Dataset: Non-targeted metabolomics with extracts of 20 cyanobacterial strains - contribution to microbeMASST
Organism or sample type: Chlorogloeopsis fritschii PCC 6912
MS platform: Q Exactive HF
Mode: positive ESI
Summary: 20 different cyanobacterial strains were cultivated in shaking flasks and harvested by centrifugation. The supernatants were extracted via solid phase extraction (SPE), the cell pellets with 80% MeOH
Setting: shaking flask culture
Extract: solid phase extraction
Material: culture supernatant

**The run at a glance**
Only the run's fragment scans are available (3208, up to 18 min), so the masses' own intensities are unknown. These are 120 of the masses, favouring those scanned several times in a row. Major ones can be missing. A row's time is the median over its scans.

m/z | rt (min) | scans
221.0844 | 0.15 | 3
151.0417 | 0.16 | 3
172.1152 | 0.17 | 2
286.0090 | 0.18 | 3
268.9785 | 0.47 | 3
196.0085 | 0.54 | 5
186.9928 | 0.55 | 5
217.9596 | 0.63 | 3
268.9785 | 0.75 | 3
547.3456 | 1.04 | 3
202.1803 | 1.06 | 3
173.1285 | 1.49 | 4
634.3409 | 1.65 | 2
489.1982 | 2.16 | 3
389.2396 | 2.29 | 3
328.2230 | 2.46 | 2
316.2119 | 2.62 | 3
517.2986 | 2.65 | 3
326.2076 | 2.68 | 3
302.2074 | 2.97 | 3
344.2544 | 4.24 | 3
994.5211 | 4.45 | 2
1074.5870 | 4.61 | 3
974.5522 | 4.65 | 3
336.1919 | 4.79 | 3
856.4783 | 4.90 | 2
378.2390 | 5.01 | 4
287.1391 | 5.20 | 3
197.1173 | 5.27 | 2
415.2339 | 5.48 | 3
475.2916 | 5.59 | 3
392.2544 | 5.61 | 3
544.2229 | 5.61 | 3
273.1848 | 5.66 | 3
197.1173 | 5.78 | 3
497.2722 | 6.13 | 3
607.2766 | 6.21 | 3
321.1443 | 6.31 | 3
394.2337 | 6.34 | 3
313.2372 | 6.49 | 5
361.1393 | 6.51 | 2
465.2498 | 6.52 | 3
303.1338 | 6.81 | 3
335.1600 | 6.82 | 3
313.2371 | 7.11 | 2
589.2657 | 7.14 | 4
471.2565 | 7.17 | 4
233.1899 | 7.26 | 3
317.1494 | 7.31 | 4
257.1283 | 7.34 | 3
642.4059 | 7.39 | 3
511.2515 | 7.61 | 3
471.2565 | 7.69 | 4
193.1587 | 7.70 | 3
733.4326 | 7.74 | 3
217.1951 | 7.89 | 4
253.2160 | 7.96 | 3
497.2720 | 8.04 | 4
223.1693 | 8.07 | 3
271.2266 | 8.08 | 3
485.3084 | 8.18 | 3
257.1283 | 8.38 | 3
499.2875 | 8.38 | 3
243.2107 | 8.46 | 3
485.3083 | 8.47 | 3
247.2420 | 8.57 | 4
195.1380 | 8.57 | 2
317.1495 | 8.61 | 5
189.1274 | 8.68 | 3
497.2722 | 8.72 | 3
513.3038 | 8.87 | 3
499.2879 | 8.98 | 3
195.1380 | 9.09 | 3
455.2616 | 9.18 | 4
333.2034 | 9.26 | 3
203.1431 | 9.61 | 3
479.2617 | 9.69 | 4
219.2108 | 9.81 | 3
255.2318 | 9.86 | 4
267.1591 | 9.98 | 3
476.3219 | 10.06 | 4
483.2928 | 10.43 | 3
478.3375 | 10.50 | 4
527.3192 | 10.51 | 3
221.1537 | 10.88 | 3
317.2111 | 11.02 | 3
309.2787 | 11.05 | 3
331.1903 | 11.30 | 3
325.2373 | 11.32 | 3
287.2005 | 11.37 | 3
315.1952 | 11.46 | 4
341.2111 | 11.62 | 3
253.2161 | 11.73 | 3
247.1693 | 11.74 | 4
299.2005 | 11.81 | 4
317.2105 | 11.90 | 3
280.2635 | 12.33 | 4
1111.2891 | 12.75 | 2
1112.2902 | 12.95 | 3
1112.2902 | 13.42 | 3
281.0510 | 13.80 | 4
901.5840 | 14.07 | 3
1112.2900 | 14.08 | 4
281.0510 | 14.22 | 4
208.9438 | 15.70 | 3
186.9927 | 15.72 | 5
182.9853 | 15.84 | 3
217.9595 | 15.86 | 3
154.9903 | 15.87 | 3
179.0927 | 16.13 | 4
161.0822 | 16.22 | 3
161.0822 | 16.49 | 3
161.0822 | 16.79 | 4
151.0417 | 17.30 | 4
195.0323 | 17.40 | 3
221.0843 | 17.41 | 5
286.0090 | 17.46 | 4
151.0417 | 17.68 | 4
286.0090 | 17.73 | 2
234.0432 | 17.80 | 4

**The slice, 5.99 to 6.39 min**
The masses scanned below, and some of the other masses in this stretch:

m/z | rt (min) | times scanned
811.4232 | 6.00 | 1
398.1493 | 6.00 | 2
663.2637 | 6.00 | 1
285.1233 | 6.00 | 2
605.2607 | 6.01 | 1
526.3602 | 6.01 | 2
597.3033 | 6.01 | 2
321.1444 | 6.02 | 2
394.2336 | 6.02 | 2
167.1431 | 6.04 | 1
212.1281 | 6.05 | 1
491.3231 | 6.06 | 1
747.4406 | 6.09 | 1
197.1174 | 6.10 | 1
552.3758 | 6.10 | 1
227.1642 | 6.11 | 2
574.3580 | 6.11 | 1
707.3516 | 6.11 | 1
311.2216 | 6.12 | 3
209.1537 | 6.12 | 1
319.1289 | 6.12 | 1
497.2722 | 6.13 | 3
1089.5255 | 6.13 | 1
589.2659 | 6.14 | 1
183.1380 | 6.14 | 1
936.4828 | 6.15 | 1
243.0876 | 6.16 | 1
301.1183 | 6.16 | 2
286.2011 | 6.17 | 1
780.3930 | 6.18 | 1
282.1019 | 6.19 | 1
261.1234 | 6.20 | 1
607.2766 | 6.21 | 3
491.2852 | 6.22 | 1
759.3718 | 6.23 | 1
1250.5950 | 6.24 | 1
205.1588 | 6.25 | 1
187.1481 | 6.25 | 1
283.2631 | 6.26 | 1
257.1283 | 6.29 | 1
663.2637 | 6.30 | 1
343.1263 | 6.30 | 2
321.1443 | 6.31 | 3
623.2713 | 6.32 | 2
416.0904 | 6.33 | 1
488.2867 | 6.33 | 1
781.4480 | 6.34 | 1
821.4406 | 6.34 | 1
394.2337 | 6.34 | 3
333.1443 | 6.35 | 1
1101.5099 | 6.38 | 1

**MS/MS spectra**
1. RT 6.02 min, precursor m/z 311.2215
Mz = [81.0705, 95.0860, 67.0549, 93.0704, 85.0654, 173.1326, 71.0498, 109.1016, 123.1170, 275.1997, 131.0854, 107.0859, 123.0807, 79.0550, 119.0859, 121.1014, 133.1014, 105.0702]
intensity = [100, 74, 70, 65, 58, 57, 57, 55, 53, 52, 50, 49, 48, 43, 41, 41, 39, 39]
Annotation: Ion formula C18H31O4+; adduct and structure open. (p = 1.00). Class: Fatty Acyls.
Fragment ions:
- 67.0549 C5H7+
- 71.0498 C4H7O+
- 79.0550 C6H7+
- 81.0705 C6H9+
- 85.0654 C5H9O+
- 93.0704 C7H9+
- 95.0860 C7H11+
- 105.0702 C8H9+
- 107.0859 C8H11+
- 109.1016 C8H13+
- 119.0859 C9H11+ (C9H20O4 lost)
- 121.1014 C9H13+ (C9H18O4 lost)
- 123.0807 C8H11O+ (C10H20O3 lost)
- 123.1170 C9H15+ (C9H16O4 lost)
- 131.0854 C10H11+
- 133.1014 C10H13+ (C8H18O4 lost)

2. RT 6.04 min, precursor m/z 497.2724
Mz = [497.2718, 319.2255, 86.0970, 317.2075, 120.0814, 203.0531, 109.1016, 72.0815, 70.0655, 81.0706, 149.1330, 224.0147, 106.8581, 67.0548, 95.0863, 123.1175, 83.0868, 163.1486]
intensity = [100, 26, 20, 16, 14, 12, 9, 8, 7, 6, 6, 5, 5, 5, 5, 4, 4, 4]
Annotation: By mass alone: 163.1486 C12H19+, 149.1330 C11H17+, 123.1175 C9H15+, 120.0814 C8H10N+, 109.1016 C8H13+, 86.0970 C5H12N+, 70.0655 C4H8N+, 67.0548 C5H7+. Often a marker: 120.0814 (phenylalanine immonium), 86.0970 (leucine or isoleucine immonium), 70.0655 (proline immonium); isomers are possible.

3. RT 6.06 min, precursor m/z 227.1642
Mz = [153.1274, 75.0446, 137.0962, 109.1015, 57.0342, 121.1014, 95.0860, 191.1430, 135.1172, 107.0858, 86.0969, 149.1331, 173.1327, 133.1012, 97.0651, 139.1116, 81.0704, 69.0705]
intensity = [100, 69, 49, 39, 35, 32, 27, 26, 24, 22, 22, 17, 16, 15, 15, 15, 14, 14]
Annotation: Neutral losses: 2 H2O to 191.1430, 3 H2O to 173.1327. By mass alone: 153.1274 C10H17O+, 149.1331 C11H17+, 137.0962 C9H13O+, 135.1172 C10H15+, 121.1014 C9H13+, 109.1015 C8H13+, 107.0858 C8H11+, 97.0651 C6H9O+, 95.0860 C7H11+, 81.0704 C6H9+, 75.0446 C3H7O2+, 69.0705 C5H9+.

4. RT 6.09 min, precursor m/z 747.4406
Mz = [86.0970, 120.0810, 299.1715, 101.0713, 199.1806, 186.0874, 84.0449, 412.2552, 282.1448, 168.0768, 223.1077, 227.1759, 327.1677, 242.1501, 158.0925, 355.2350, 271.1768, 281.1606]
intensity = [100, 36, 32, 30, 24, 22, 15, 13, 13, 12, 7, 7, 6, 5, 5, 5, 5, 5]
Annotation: By mass alone: 168.0768 C7H10N3O2+, 158.0925 C6H12N3O2+, 120.0810 C8H10N+, 101.0713 C4H9N2O+, 86.0970 C5H12N+, 84.0449 C4H6NO+. Often a marker: 120.0810 (phenylalanine immonium), 86.0970 (leucine or isoleucine immonium), 84.0449 (glutamate or glutamine fragment); isomers are possible.

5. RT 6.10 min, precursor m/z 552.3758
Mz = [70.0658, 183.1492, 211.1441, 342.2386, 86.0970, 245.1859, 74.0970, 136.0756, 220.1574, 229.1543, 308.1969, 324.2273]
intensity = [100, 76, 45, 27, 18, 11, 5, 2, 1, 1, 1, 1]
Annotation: [M+H]+ of C28H49N5O6; a weak lead is CC(C)CC(N)C(=O)N1CCCC1C(=O)N1CCCC1C(=O)NC(CC(C)C)C(=O)NC(CC(C)C)C(=O)O or something close to it. (p = 0.50).
Fragment ions:
- 70.0658 C4H8N+
- 74.0970 C4H12N+
- 86.0970 C5H12N+
- 183.1492 C10H19N2O+
- 211.1441 C11H19N2O2+
- 245.1859 C12H25N2O3+

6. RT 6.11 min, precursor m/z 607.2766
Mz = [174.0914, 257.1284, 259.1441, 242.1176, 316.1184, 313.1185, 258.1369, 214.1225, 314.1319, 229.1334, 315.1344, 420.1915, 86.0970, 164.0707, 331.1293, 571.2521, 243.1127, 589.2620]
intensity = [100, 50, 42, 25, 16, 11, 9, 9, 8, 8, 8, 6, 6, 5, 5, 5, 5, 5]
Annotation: By mass alone: 174.0914 C11H12NO+, 86.0970 C5H12N+.

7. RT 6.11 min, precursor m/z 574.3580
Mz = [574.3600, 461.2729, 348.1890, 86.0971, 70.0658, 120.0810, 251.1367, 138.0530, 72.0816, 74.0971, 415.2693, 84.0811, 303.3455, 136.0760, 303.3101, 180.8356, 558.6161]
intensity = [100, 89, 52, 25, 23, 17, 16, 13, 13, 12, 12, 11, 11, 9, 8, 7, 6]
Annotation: Appears at about the same time as scan 5, and together they fit one molecule, C28H49N5O6, as [M+H]+ there and [M+Na]+ here. So this ion is probably C28H49N5NaO6+.
Fragment ions:
- 70.0658 C4H8N+
- 72.0816 C4H10N+
- 74.0971 C4H12N+
- 84.0811 C5H10N+
- 86.0971 C5H12N+
- 120.0810 C8H10N+
- 136.0760 C8H10NO+
- 138.0530 C5H9NNaO2+
- 251.1367 C11H20N2NaO3+
- 348.1890 C13H26N5O6+
- 415.2693 C21H36N4NaO3+ (C7H13NO3 lost)
- 574.3600 precursor

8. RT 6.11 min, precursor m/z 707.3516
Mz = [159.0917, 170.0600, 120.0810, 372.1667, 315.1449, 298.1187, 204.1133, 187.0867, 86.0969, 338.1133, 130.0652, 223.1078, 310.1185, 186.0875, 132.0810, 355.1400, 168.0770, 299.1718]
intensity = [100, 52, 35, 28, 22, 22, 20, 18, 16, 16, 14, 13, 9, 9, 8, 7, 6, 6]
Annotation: Best ion formula, uncertain: C35H47N8O8+. (p = 0.53).
Fragment ions:
- 86.0969 C5H12N+
- 120.0810 C8H10N+
- 130.0652 C9H8N+
- 132.0810 C9H10N+
- 159.0917 C10H11N2+
- 168.0770 C7H10N3O2+
- 170.0600 C11H8NO+
- 186.0875 C7H12N3O3+
- 187.0867 C11H11N2O+
- 204.1133 C11H14N3O+
- 223.1078 C11H15N2O3+
- 298.1187 C16H16N3O3+
- 315.1449 C15H23O7+
- 338.1133 C16H14N6O3+•
- 355.1400 C17H23O8+

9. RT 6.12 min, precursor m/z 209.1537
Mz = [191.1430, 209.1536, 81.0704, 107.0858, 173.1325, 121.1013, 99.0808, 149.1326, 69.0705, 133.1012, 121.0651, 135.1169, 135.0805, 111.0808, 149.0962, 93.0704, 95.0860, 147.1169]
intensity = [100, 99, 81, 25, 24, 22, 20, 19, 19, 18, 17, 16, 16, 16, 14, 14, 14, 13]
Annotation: Ion formula C13H21O2+; adduct and structure open. (p = 1.00).
Fragment ions:
- 69.0705 C5H9+ (C8H12O2 lost)
- 81.0704 C6H9+ (C7H12O2 lost)
- 93.0704 C7H9+ (C6H12O2 lost)
- 95.0860 C7H11+ (C6H10O2 lost)
- 99.0808 C6H11O+ (C7H10O lost)
- 107.0858 C8H11+ (C5H10O2 lost)
- 111.0808 C7H11O+ (C6H10O lost)
- 121.0651 C8H9O+ (C5H12O lost)
- 121.1013 C9H13+ (C4H8O2 lost)
- 133.1012 C10H13+ (C3H8O2 lost)
- 135.0805 C9H11O+ (C4H10O lost)
- 135.1169 C10H15+ (C3H6O2 lost)
- 147.1169 C11H15+ (C2H6O2 lost)
- 149.0962 C10H13O+ (C3H8O lost)
- 149.1326 C11H17+ (C2H4O2 lost)
- 173.1325 C13H17+ (2 H2O lost)
- 191.1430 C13H19O+ (H2O lost)
- 209.1536 precursor

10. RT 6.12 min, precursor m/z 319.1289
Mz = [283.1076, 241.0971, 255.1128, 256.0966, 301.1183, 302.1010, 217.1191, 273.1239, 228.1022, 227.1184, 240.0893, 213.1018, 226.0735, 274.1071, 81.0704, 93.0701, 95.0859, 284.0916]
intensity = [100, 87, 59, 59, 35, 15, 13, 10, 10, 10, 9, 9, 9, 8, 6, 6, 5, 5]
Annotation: Likely formula C16H18N2O5 ([M+H]+, ion C16H19N2O5+). (p = 0.92).
Fragment ions:
- 81.0704 C6H9+
- 93.0701 C7H9+
- 95.0859 C7H11+
- 227.1184 C14H15N2O+ (C2H4O4 lost)
- 228.1022 C14H14NO2+ (C2H5NO3 lost)
- 241.0971 C14H13N2O2+ (C2H6O3 lost)
- 255.1128 C15H15N2O2+ (CH2O2 + H2O lost)
- 256.0966 C15H14NO3+ (CH5NO2 lost)
- 273.1239 C15H17N2O3+ (CH2O2 lost)
- 274.1071 C15H16NO4+ (CH3NO lost)
- 283.1076 C16H15N2O3+ (2 H2O lost)
- 284.0916 C16H14NO4+ (H2O + NH3 lost)
- 301.1183 C16H17N2O4+ (H2O lost)

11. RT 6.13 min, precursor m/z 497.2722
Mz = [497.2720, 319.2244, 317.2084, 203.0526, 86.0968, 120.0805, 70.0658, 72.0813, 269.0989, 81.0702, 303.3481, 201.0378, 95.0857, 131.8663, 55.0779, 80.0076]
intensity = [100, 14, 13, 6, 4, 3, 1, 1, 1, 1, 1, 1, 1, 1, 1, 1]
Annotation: Best ion formula, uncertain: C22H37N6O7+. The call may need more than this one scan. (p = 0.57).
Fragment ions:
- 70.0658 C4H8N+
- 72.0813 C4H10N+
- 81.0702 C6H9+
- 86.0968 C5H12N+
- 95.0857 C7H11+
- 120.0805 C8H10N+
- 497.2720 precursor
Ranked candidates for C22H36N6O7 [M+H]+:
- CCC(C)C(NC(=O)C1CCCN1C(=O)CN)C(=O)N1CCCC1C(=O)NC(CC(N)=O)C(=O)O, p=0.11
- CC(C)CC(NC(=O)C1CCCN1C(=O)CN)C(=O)N1CCCC1C(=O)NC(CC(N)=O)C(=O)O (in silico), p=0.03
- something else, p=0.86

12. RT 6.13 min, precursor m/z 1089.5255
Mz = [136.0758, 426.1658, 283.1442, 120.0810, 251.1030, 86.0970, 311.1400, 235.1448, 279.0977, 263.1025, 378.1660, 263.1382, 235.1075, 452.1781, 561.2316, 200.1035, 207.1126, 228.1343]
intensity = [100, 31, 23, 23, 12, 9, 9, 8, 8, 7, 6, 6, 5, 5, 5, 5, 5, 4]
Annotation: By mass alone: 136.0758 C8H10NO+, 120.0810 C8H10N+, 86.0970 C5H12N+. Often a marker: 136.0758 (tyrosine immonium), 120.0810 (phenylalanine immonium); isomers are possible.

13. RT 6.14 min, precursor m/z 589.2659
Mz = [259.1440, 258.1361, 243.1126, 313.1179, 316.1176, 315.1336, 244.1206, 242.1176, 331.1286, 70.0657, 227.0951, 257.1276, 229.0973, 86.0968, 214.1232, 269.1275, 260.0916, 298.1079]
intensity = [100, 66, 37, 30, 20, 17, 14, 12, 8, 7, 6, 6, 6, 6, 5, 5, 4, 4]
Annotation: By mass alone: 86.0968 C5H12N+, 70.0657 C4H8N+.

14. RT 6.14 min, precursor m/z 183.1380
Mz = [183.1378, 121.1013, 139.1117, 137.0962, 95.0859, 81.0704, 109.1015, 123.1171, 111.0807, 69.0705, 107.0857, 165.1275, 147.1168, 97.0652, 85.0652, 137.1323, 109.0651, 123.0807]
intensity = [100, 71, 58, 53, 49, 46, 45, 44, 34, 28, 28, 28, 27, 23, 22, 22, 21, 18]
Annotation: Ion formula C11H19O2+; adduct and structure open. (p = 0.97).
Fragment ions:
- 69.0705 C5H9+ (C6H10O2 lost)
- 81.0704 C6H9+ (C5H10O2 lost)
- 85.0652 C5H9O+ (C6H10O lost)
- 95.0859 C7H11+ (C4H8O2 lost)
- 97.0652 C6H9O+ (C5H10O lost)
- 107.0857 C8H11+ (C3H8O2 lost)
- 109.0651 C7H9O+ (C4H10O lost)
- 109.1015 C8H13+ (C3H6O2 lost)
- 111.0807 C7H11O+ (C4H8O lost)
- 121.1013 C9H13+ (C2H6O2 lost)
- 123.0807 C8H11O+ (C3H8O lost)
- 123.1171 C9H15+ (C2H4O2 lost)
- 137.0962 C9H13O+ (C2H6O lost)
- 137.1323 C10H17+ (CH2O2 lost)
- 139.1117 C9H15O+ (C2H4O lost)
- 147.1168 C11H15+ (2 H2O lost)
- 165.1275 C11H17O+ (H2O lost)
- 183.1378 precursor

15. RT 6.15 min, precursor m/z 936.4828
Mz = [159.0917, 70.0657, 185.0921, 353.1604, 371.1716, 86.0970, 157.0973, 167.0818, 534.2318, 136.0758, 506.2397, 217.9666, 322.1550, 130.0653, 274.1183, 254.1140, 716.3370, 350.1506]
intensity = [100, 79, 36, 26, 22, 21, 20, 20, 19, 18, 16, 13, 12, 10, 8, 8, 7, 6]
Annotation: Best ion formula, uncertain: C46H66N9O12+. (p = 0.55).
Fragment ions:
- 70.0657 C4H8N+
- 86.0970 C5H12N+
- 130.0653 C9H8N+
- 136.0758 C8H10NO+
- 157.0973 C7H13N2O2+
- 159.0917 C10H11N2+
- 167.0818 C8H11N2O2+
- 185.0921 C8H13N2O3+
- 254.1140 C11H16N3O4+
- 350.1506 C20H20N3O3+
- 353.1604 C18H25O7+

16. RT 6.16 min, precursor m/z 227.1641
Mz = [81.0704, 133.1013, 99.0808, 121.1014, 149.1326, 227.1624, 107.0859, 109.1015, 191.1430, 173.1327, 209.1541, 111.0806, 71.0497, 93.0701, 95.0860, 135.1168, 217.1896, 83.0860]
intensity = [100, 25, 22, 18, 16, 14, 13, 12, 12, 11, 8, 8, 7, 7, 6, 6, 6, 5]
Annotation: Ion formula C13H23O3+; adduct and structure open. (p = 1.00).
Fragment ions:
- 71.0497 C4H7O+ (C9H16O2 lost)
- 81.0704 C6H9+ (C7H14O3 lost)
- 83.0860 C6H11+ (C7H12O3 lost)
- 93.0701 C7H9+ (C6H14O3 lost)
- 95.0860 C7H11+ (C6H12O3 lost)
- 99.0808 C6H11O+ (C7H12O2 lost)
- 107.0859 C8H11+ (C5H12O3 lost)
- 109.1015 C8H13+ (C5H10O3 lost)
- 111.0806 C7H11O+ (C6H12O2 lost)
- 121.1014 C9H13+ (C4H10O3 lost)
- 133.1013 C10H13+
- 135.1168 C10H15+ (C3H8O3 lost)
- 149.1326 C11H17+ (C2H6O3 lost)
- 173.1327 C13H17+ (3 H2O lost)
- 191.1430 C13H19O+ (2 H2O lost)
- 209.1541 C13H21O2+ (H2O lost)
- 227.1624 precursor

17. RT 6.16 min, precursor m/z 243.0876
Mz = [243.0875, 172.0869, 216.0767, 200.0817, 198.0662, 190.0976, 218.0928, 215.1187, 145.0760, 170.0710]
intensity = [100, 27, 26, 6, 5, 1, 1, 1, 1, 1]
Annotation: C12H10N4O2, seen as [M+H]+. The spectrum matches lumichrome, Cc1cc2nc3nc(O)nc(O)c3nc2cc1C (MSI level 2). (Pteridines and derivatives).
Fragment ions:
- 172.0869 C10H10N3+ (C2HNO2 lost)
- 198.0662 C11H8N3O+ (CH3NO lost)
- 200.0817 C11H10N3O+ (HNCO lost)
- 216.0767 C11H10N3O2+ (HCN lost)
- 243.0875 precursor

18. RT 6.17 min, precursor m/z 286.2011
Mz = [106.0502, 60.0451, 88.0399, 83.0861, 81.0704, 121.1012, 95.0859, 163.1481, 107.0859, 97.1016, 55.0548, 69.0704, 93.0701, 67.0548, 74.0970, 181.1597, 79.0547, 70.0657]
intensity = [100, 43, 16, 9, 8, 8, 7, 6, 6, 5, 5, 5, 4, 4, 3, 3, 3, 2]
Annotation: Ion formula C15H28NO4+; adduct and structure open. (p = 1.00).
Fragment ions:
- 55.0548 C4H7+
- 60.0451 C2H6NO+
- 69.0704 C5H9+
- 81.0704 C6H9+
- 83.0861 C6H11+
- 88.0399 C3H6NO2+ (C12H22O2 lost)
- 95.0859 C7H11+ (C8H17NO4 lost)
- 97.1016 C7H13+ (C8H15NO4 lost)
- 106.0502 C3H8NO3+ (C12H20O lost)
- 107.0859 C8H11+ (C7H17NO4 lost)
- 121.1012 C9H13+ (C6H15NO4 lost)
- 163.1481 C12H19+ (C3H9NO4 lost)

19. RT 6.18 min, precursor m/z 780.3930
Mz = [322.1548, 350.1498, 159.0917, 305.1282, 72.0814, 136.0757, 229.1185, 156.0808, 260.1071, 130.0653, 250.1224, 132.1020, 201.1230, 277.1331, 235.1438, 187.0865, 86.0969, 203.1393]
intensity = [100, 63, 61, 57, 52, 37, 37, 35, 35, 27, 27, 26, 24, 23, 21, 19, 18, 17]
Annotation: By mass alone: 159.0917 C10H11N2+, 156.0808 C11H10N+, 136.0757 C8H10NO+, 132.1020 C6H14NO2+, 130.0653 C9H8N+, 86.0969 C5H12N+, 72.0814 C4H10N+. Often a marker: 159.0917 (tryptophan immonium), 136.0757 (tyrosine immonium), 130.0653 (indole methylene); isomers are possible.

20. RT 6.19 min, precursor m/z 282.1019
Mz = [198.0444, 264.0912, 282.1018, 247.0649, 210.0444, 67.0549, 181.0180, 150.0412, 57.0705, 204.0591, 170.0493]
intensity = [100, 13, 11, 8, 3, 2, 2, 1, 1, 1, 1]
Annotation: Likely formula C11H15N5O2S ([M+H]+, ion C11H16N5O2S+). (p = 0.90).
Fragment ions:
- 198.0444 C6H8N5OS+ (C5H8O lost)
- 247.0649 C11H11N4OS+ (H2O + NH3 lost)
- 264.0912 C11H14N5OS+ (H2O lost)
- 282.1018 precursor
Ranked candidates for C11H15N5O2S [M+H]+:
- CSc1nc(NCC=C(C)CO)c2[nH]c(=O)[nH]c2n1 (in silico), p=0.10
- something else, p=0.90

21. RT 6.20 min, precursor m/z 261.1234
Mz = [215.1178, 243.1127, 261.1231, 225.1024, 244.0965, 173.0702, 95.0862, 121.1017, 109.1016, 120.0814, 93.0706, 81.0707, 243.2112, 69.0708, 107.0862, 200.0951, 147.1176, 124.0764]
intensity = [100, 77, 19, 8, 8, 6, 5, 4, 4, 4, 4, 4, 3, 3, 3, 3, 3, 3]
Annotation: Likely formula C14H16N2O3 ([M+H]+, ion C14H17N2O3+). (p = 0.88).
Fragment ions:
- 95.0862 C7H11+ (C7H6N2O3 lost)
- 121.1017 C9H13+ (C5H4N2O3 lost)
- 215.1178 C13H15N2O+ (CH2O2 lost)
- 225.1024 C14H13N2O+ (2 H2O lost)
- 243.1127 C14H15N2O2+ (H2O lost)
- 261.1231 precursor

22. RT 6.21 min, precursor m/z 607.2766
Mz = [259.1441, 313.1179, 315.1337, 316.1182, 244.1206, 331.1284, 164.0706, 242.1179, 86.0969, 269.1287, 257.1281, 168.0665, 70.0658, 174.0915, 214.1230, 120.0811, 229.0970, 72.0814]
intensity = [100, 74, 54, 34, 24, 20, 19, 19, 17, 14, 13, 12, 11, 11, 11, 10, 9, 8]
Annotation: By mass alone: 174.0915 C11H12NO+, 120.0811 C8H10N+, 86.0969 C5H12N+, 72.0814 C4H10N+, 70.0658 C4H8N+. Often a marker: 86.0969 (leucine or isoleucine immonium); isomers are possible.

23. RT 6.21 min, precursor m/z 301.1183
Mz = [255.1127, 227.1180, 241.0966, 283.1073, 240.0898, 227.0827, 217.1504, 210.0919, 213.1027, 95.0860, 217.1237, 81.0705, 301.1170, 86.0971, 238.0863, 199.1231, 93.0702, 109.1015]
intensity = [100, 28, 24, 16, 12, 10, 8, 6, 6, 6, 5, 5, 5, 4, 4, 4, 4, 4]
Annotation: Appears at about the same time as scan 10, and the two masses fit one molecule, C16H18N2O5, as [M+H]+ there and [M+H-H2O]+ here. That would make the ion C16H17N2O4+.
Fragment ions:
- 81.0705 C6H9+
- 95.0860 C7H11+
- 210.0919 C14H12NO+ (C2H5NO3 lost)
- 213.1027 C13H13N2O+ (C3H4O3 lost)
- 217.1237 C14H17O2+ (C2N2O2 lost)
- 227.0827 C13H11N2O2+ (C3H6O2 lost)
- 227.1180 C14H15N2O+ (C2H2O3 lost)
- 238.0863 C15H12NO2+ (CH5NO2 lost)
- 240.0898 C14H12N2O2+•
- 255.1127 C15H15N2O2+ (CH2O2 lost)
- 301.1170 precursor
Ranked candidates for C16H16N2O4 [M+H]+:
- C=CC1=C(C)C(=CC2=C(C)C(=CCC(=O)O)C(=O)N2)NC1=O (in silico), p=0.05
- C=CC1=C(C)C(=O)NC1=CC1=C(C)C(=CCC(=O)O)C(=O)N1 (in silico), p=0.05
- something else, p=0.90

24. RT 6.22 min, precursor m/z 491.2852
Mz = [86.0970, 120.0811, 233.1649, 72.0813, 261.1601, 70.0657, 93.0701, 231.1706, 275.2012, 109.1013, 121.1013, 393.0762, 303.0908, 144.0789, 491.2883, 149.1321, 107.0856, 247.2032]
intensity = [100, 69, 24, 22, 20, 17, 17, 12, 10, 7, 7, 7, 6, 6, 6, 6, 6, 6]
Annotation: By mass alone: 121.1013 C9H13+, 120.0811 C8H10N+, 109.1013 C8H13+, 107.0856 C8H11+, 93.0701 C7H9+, 86.0970 C5H12N+, 72.0813 C4H10N+, 70.0657 C4H8N+. Often a marker: 120.0811 (phenylalanine immonium), 86.0970 (leucine or isoleucine immonium), 70.0657 (proline immonium); isomers are possible.

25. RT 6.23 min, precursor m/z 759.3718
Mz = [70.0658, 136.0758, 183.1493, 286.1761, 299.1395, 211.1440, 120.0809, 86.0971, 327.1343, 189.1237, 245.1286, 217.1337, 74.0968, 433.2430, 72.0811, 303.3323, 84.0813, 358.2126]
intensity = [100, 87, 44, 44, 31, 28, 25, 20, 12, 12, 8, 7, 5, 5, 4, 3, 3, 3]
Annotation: Best ion formula, uncertain: C40H51N6O9+. (p = 0.55).
Fragment ions:
- 70.0658 C4H8N+
- 72.0811 C4H10N+
- 74.0968 C4H12N+
- 86.0971 C5H12N+
- 120.0809 C8H10N+
- 136.0758 C8H10NO+
- 183.1493 C10H19N2O+
- 189.1237 C8H17N2O3+
- 211.1440 C11H19N2O2+
- 217.1337 C13H17N2O+
- 245.1286 C14H17N2O2+
- 286.1761 C13H24N3O4+
- 299.1395 C17H19N2O3+
- 327.1343 C18H19N2O4+

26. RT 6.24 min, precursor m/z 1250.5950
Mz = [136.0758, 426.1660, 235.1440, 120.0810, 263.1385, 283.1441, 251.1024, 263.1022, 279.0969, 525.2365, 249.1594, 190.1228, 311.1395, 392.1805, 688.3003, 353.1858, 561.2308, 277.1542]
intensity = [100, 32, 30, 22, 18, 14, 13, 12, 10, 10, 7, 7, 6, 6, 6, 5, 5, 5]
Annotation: By mass alone: 136.0758 C8H10NO+, 120.0810 C8H10N+. Often a marker: 136.0758 (tyrosine immonium), 120.0810 (phenylalanine immonium); isomers are possible.

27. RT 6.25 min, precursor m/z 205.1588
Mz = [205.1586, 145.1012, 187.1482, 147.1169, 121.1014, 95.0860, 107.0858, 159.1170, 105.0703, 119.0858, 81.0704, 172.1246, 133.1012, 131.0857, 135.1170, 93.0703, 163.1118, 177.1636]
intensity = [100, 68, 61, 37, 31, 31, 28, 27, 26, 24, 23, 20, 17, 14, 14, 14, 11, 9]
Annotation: Ion formula C14H21O+; adduct and structure open. (p = 1.00).
Fragment ions:
- 81.0704 C6H9+ (C8H12O lost)
- 93.0703 C7H9+ (C7H12O lost)
- 95.0860 C7H11+ (C7H10O lost)
- 105.0703 C8H9+ (C6H12O lost)
- 107.0858 C8H11+ (C6H10O lost)
- 119.0858 C9H11+ (C5H10O lost)
- 121.1014 C9H13+ (C5H8O lost)
- 131.0857 C10H11+ (C4H10O lost)
- 133.1012 C10H13+ (C4H8O lost)
- 135.1170 C10H15+ (C4H6O lost)
- 145.1012 C11H13+ (C3H8O lost)
- 147.1169 C11H15+ (C3H6O lost)
- 159.1170 C12H15+ (C2H6O lost)
- 163.1118 C11H15O+ (C3H6 lost)
- 172.1246 C13H16+•
- 177.1636 C13H21+ (CO lost)
- 187.1482 C14H19+ (H2O lost)
- 205.1586 precursor

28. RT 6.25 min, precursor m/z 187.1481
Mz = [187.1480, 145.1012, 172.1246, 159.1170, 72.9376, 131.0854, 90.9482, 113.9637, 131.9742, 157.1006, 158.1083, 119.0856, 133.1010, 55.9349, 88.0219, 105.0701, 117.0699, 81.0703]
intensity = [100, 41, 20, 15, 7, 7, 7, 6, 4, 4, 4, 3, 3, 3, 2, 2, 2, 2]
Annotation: Ion formula C14H19+; adduct and structure open. (p = 1.00).
Fragment ions:
- 81.0703 C6H9+ (C8H10 lost)
- 105.0701 C8H9+ (C6H10 lost)
- 117.0699 C9H9+ (C5H10 lost)
- 119.0856 C9H11+ (C5H8 lost)
- 131.0854 C10H11+ (C4H8 lost)
- 133.1010 C10H13+ (C4H6 lost)
- 145.1012 C11H13+ (C3H6 lost)
- 159.1170 C12H15+ (C2H4 lost)
- 172.1246 C13H16+•
- 187.1480 precursor

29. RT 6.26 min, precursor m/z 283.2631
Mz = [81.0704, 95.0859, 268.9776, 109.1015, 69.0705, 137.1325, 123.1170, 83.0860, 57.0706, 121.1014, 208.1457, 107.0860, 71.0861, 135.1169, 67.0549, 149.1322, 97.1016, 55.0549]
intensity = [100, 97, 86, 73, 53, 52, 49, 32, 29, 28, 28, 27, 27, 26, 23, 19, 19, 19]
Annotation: Likely formula C18H34O2 ([M+H]+, ion C18H35O2+). (p = 0.80).
Fragment ions:
- 55.0549 C4H7+
- 57.0706 C4H9+
- 67.0549 C5H7+
- 69.0705 C5H9+
- 71.0861 C5H11+
- 81.0704 C6H9+
- 83.0860 C6H11+
- 95.0859 C7H11+ (C11H24O2 lost)
- 97.1016 C7H13+ (C11H22O2 lost)
- 107.0860 C8H11+
- 109.1015 C8H13+ (C10H22O2 lost)
- 121.1014 C9H13+
- 123.1170 C9H15+ (C9H20O2 lost)
- 135.1169 C10H15+
- 137.1325 C10H17+ (C8H18O2 lost)
- 149.1322 C11H17+

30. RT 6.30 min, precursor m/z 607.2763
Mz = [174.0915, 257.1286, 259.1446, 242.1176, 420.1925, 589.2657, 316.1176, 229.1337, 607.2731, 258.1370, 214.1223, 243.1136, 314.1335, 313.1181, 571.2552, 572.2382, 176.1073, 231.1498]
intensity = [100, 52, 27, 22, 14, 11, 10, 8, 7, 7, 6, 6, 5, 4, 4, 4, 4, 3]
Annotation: Candidate ion formulas, none certain: C32H39N4O8+, score 0.30. By mass alone: 174.0915 C11H12NO+.

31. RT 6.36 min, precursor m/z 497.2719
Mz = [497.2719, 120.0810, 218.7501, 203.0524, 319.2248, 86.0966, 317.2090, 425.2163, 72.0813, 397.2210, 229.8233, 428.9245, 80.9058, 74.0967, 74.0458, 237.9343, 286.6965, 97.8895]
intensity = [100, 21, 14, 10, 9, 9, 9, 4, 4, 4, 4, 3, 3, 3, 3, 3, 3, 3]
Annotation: Neutral losses: C6H12O6 to 317.2090. By mass alone: 120.0810 C8H10N+, 86.0966 C5H12N+, 74.0967 C4H12N+, 72.0813 C4H10N+. Often a marker: 120.0810 (phenylalanine immonium), 86.0966 (leucine or isoleucine immonium); isomers are possible.

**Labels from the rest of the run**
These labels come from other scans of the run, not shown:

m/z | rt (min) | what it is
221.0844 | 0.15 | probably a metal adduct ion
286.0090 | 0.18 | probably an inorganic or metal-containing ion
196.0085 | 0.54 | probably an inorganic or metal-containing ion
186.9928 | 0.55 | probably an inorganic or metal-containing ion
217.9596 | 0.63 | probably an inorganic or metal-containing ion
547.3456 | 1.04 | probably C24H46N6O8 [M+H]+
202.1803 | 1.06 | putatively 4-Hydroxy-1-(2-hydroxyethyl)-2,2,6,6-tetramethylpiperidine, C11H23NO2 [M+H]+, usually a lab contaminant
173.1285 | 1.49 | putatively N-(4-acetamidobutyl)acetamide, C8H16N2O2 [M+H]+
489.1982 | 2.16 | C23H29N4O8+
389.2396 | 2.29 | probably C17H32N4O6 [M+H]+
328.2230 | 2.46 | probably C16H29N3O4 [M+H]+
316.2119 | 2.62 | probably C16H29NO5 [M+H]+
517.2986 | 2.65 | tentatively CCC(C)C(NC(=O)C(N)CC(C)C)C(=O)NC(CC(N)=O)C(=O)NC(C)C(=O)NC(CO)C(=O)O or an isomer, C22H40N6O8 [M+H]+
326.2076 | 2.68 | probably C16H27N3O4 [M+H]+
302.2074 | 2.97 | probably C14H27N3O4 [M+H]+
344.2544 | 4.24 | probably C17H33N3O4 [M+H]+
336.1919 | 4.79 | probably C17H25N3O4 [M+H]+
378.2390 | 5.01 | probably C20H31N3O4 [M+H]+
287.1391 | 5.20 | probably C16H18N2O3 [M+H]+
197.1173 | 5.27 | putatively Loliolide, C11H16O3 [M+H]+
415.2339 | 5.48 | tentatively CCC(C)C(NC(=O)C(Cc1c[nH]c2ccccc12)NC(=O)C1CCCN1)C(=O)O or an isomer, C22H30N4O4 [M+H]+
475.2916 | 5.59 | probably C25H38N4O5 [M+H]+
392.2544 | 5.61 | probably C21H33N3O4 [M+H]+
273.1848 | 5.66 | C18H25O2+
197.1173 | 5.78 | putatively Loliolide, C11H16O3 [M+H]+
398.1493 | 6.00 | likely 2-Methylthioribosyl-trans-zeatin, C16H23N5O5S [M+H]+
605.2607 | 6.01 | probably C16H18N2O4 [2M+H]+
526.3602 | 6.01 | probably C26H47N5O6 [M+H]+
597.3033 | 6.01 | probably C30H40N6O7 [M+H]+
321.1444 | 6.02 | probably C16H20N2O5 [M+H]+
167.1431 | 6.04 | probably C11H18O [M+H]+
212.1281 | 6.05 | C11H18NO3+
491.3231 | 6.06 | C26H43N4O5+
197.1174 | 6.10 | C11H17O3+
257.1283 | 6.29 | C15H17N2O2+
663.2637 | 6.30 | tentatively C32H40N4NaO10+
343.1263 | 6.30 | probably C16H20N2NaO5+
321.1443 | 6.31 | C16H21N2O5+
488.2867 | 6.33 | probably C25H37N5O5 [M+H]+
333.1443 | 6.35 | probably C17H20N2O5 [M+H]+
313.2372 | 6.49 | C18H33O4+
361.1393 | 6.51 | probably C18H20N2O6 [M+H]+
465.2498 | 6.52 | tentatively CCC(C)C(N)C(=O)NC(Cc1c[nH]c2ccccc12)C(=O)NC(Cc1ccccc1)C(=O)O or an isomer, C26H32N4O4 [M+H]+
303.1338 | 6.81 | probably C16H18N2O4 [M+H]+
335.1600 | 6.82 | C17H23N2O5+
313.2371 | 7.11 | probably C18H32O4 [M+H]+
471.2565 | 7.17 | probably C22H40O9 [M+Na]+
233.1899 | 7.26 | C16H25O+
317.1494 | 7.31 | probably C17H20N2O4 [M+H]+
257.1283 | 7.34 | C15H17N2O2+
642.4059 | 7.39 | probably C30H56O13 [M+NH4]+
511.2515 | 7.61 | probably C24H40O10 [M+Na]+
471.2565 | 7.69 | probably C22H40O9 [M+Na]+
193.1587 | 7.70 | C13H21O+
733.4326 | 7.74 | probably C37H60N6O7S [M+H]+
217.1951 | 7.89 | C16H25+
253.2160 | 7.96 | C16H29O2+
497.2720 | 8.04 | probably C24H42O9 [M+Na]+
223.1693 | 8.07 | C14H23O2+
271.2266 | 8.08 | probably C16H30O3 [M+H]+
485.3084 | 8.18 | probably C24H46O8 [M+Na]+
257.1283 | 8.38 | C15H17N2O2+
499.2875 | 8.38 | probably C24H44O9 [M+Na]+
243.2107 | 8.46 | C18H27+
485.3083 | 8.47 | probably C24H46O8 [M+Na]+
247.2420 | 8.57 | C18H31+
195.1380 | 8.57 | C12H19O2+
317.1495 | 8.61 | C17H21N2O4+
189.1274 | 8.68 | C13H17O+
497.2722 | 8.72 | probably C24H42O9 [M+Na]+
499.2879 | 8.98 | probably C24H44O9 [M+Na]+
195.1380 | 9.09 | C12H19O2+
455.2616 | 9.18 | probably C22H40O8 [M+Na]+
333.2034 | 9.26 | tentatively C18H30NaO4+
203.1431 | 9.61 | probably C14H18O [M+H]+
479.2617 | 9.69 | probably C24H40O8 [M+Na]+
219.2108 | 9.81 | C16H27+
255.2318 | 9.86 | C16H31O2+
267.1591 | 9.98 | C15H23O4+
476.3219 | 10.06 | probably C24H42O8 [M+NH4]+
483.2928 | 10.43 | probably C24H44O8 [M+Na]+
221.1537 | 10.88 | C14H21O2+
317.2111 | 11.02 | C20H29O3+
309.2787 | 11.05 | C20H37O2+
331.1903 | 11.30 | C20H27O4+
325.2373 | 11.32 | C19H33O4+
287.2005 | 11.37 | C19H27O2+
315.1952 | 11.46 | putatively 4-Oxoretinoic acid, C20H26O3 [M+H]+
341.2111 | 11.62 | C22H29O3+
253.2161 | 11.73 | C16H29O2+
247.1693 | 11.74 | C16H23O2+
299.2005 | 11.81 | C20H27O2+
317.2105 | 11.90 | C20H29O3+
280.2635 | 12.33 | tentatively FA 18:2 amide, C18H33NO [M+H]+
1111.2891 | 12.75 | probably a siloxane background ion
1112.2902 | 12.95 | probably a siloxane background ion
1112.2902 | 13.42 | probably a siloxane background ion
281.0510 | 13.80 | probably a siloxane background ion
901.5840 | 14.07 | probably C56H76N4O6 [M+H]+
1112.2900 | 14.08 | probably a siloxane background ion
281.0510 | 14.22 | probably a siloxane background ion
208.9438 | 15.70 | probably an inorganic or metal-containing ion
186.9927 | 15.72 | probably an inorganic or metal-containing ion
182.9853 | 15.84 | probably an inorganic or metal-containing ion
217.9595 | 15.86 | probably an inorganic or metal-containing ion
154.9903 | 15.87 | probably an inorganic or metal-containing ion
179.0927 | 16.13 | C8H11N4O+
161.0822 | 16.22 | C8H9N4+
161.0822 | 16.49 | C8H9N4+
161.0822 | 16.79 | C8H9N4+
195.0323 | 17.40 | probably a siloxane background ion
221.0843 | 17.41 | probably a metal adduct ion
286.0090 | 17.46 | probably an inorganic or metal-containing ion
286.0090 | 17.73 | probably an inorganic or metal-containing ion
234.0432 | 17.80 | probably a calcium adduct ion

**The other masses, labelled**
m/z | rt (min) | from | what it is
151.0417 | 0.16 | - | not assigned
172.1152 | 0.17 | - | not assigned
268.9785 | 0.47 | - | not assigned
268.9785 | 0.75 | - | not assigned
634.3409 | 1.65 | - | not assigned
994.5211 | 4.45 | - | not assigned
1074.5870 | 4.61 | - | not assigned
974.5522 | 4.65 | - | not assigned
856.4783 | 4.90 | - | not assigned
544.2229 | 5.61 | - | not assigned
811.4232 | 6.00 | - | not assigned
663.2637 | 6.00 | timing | probably [2M+Na]+ of the molecule that gives 321.1444 (C16H20N2O5)
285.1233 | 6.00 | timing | probably [M+H-2H2O]+ of the molecule that gives 321.1444 (C16H20N2O5)
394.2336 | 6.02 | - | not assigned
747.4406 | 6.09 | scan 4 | not assigned
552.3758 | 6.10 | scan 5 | tentatively CC(C)CC(N)C(=O)N1CCCC1C(=O)N1CCCC1C(=O)NC(CC(C)C)C(=O)NC(CC(C)C)C(=O)O or an isomer, C28H49N5O6 [M+H]+
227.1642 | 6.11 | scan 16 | C13H23O3+
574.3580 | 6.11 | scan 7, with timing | probably [M+Na]+ of the molecule that gives 552.3758 (C28H49N5O6)
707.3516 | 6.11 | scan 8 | tentatively C35H47N8O8+
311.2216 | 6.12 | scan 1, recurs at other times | C18H31O4+ (perhaps background, or a peak's tail)
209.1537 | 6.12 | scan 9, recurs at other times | C13H21O2+ (perhaps background, or a peak's tail)
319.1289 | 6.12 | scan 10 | probably C16H18N2O5 [M+H]+
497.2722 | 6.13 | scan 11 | tentatively C22H37N6O7+
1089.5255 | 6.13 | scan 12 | not assigned
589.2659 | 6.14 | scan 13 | not assigned
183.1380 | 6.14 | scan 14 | C11H19O2+
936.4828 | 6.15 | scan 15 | tentatively C46H66N9O12+
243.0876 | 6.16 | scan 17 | putatively lumichrome, C12H10N4O2 [M+H]+
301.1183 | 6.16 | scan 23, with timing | probably [M+H-H2O]+ of the molecule that gives 319.1289 (C16H18N2O5)
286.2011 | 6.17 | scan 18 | C15H28NO4+
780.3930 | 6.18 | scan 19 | not assigned
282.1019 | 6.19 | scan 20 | probably C11H15N5O2S [M+H]+
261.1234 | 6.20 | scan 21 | probably C14H16N2O3 [M+H]+
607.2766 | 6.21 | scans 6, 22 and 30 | not assigned
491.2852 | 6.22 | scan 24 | not assigned
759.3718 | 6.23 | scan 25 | tentatively C40H51N6O9+
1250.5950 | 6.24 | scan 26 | not assigned
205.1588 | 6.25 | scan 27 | C14H21O+
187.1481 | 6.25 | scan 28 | C14H19+
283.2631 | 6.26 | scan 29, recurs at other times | probably C18H34O2 [M+H]+ (perhaps background, or a peak's tail)
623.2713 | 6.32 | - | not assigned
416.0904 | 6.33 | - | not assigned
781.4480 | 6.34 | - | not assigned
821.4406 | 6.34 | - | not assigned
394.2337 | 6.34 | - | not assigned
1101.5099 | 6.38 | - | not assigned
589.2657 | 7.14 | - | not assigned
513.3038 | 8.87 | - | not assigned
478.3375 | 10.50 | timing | probably [M+NH4]+ of the molecule that gives 483.2928 (C24H44O8)
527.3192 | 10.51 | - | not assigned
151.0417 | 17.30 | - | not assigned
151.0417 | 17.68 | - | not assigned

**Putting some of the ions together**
- At 6.02 min, 3 masses probably come from one molecule, C16H20N2O5: 321.1444 [M+H]+, 285.1233 [M+H-2H2O]+ and 663.2637 [2M+Na]+.
- At 6.10 min, 2 masses probably come from one molecule, tentatively CC(C)CC(N)C(=O)N1CCCC1C(=O)N1CCCC1C(=O)NC(CC(C)C)C(=O)NC(CC(C)C)C(=O)O or an isomer (C28H49N5O6): 552.3758 [M+H]+ and 574.3580 [M+Na]+.
- At 6.12 min, 2 masses probably come from one molecule, C16H18N2O5: 319.1289 [M+H]+ and 301.1183 [M+H-H2O]+.
- At 10.43 min, 2 masses probably come from one molecule, C24H44O8: 483.2928 [M+Na]+ and 478.3375 [M+NH4]+.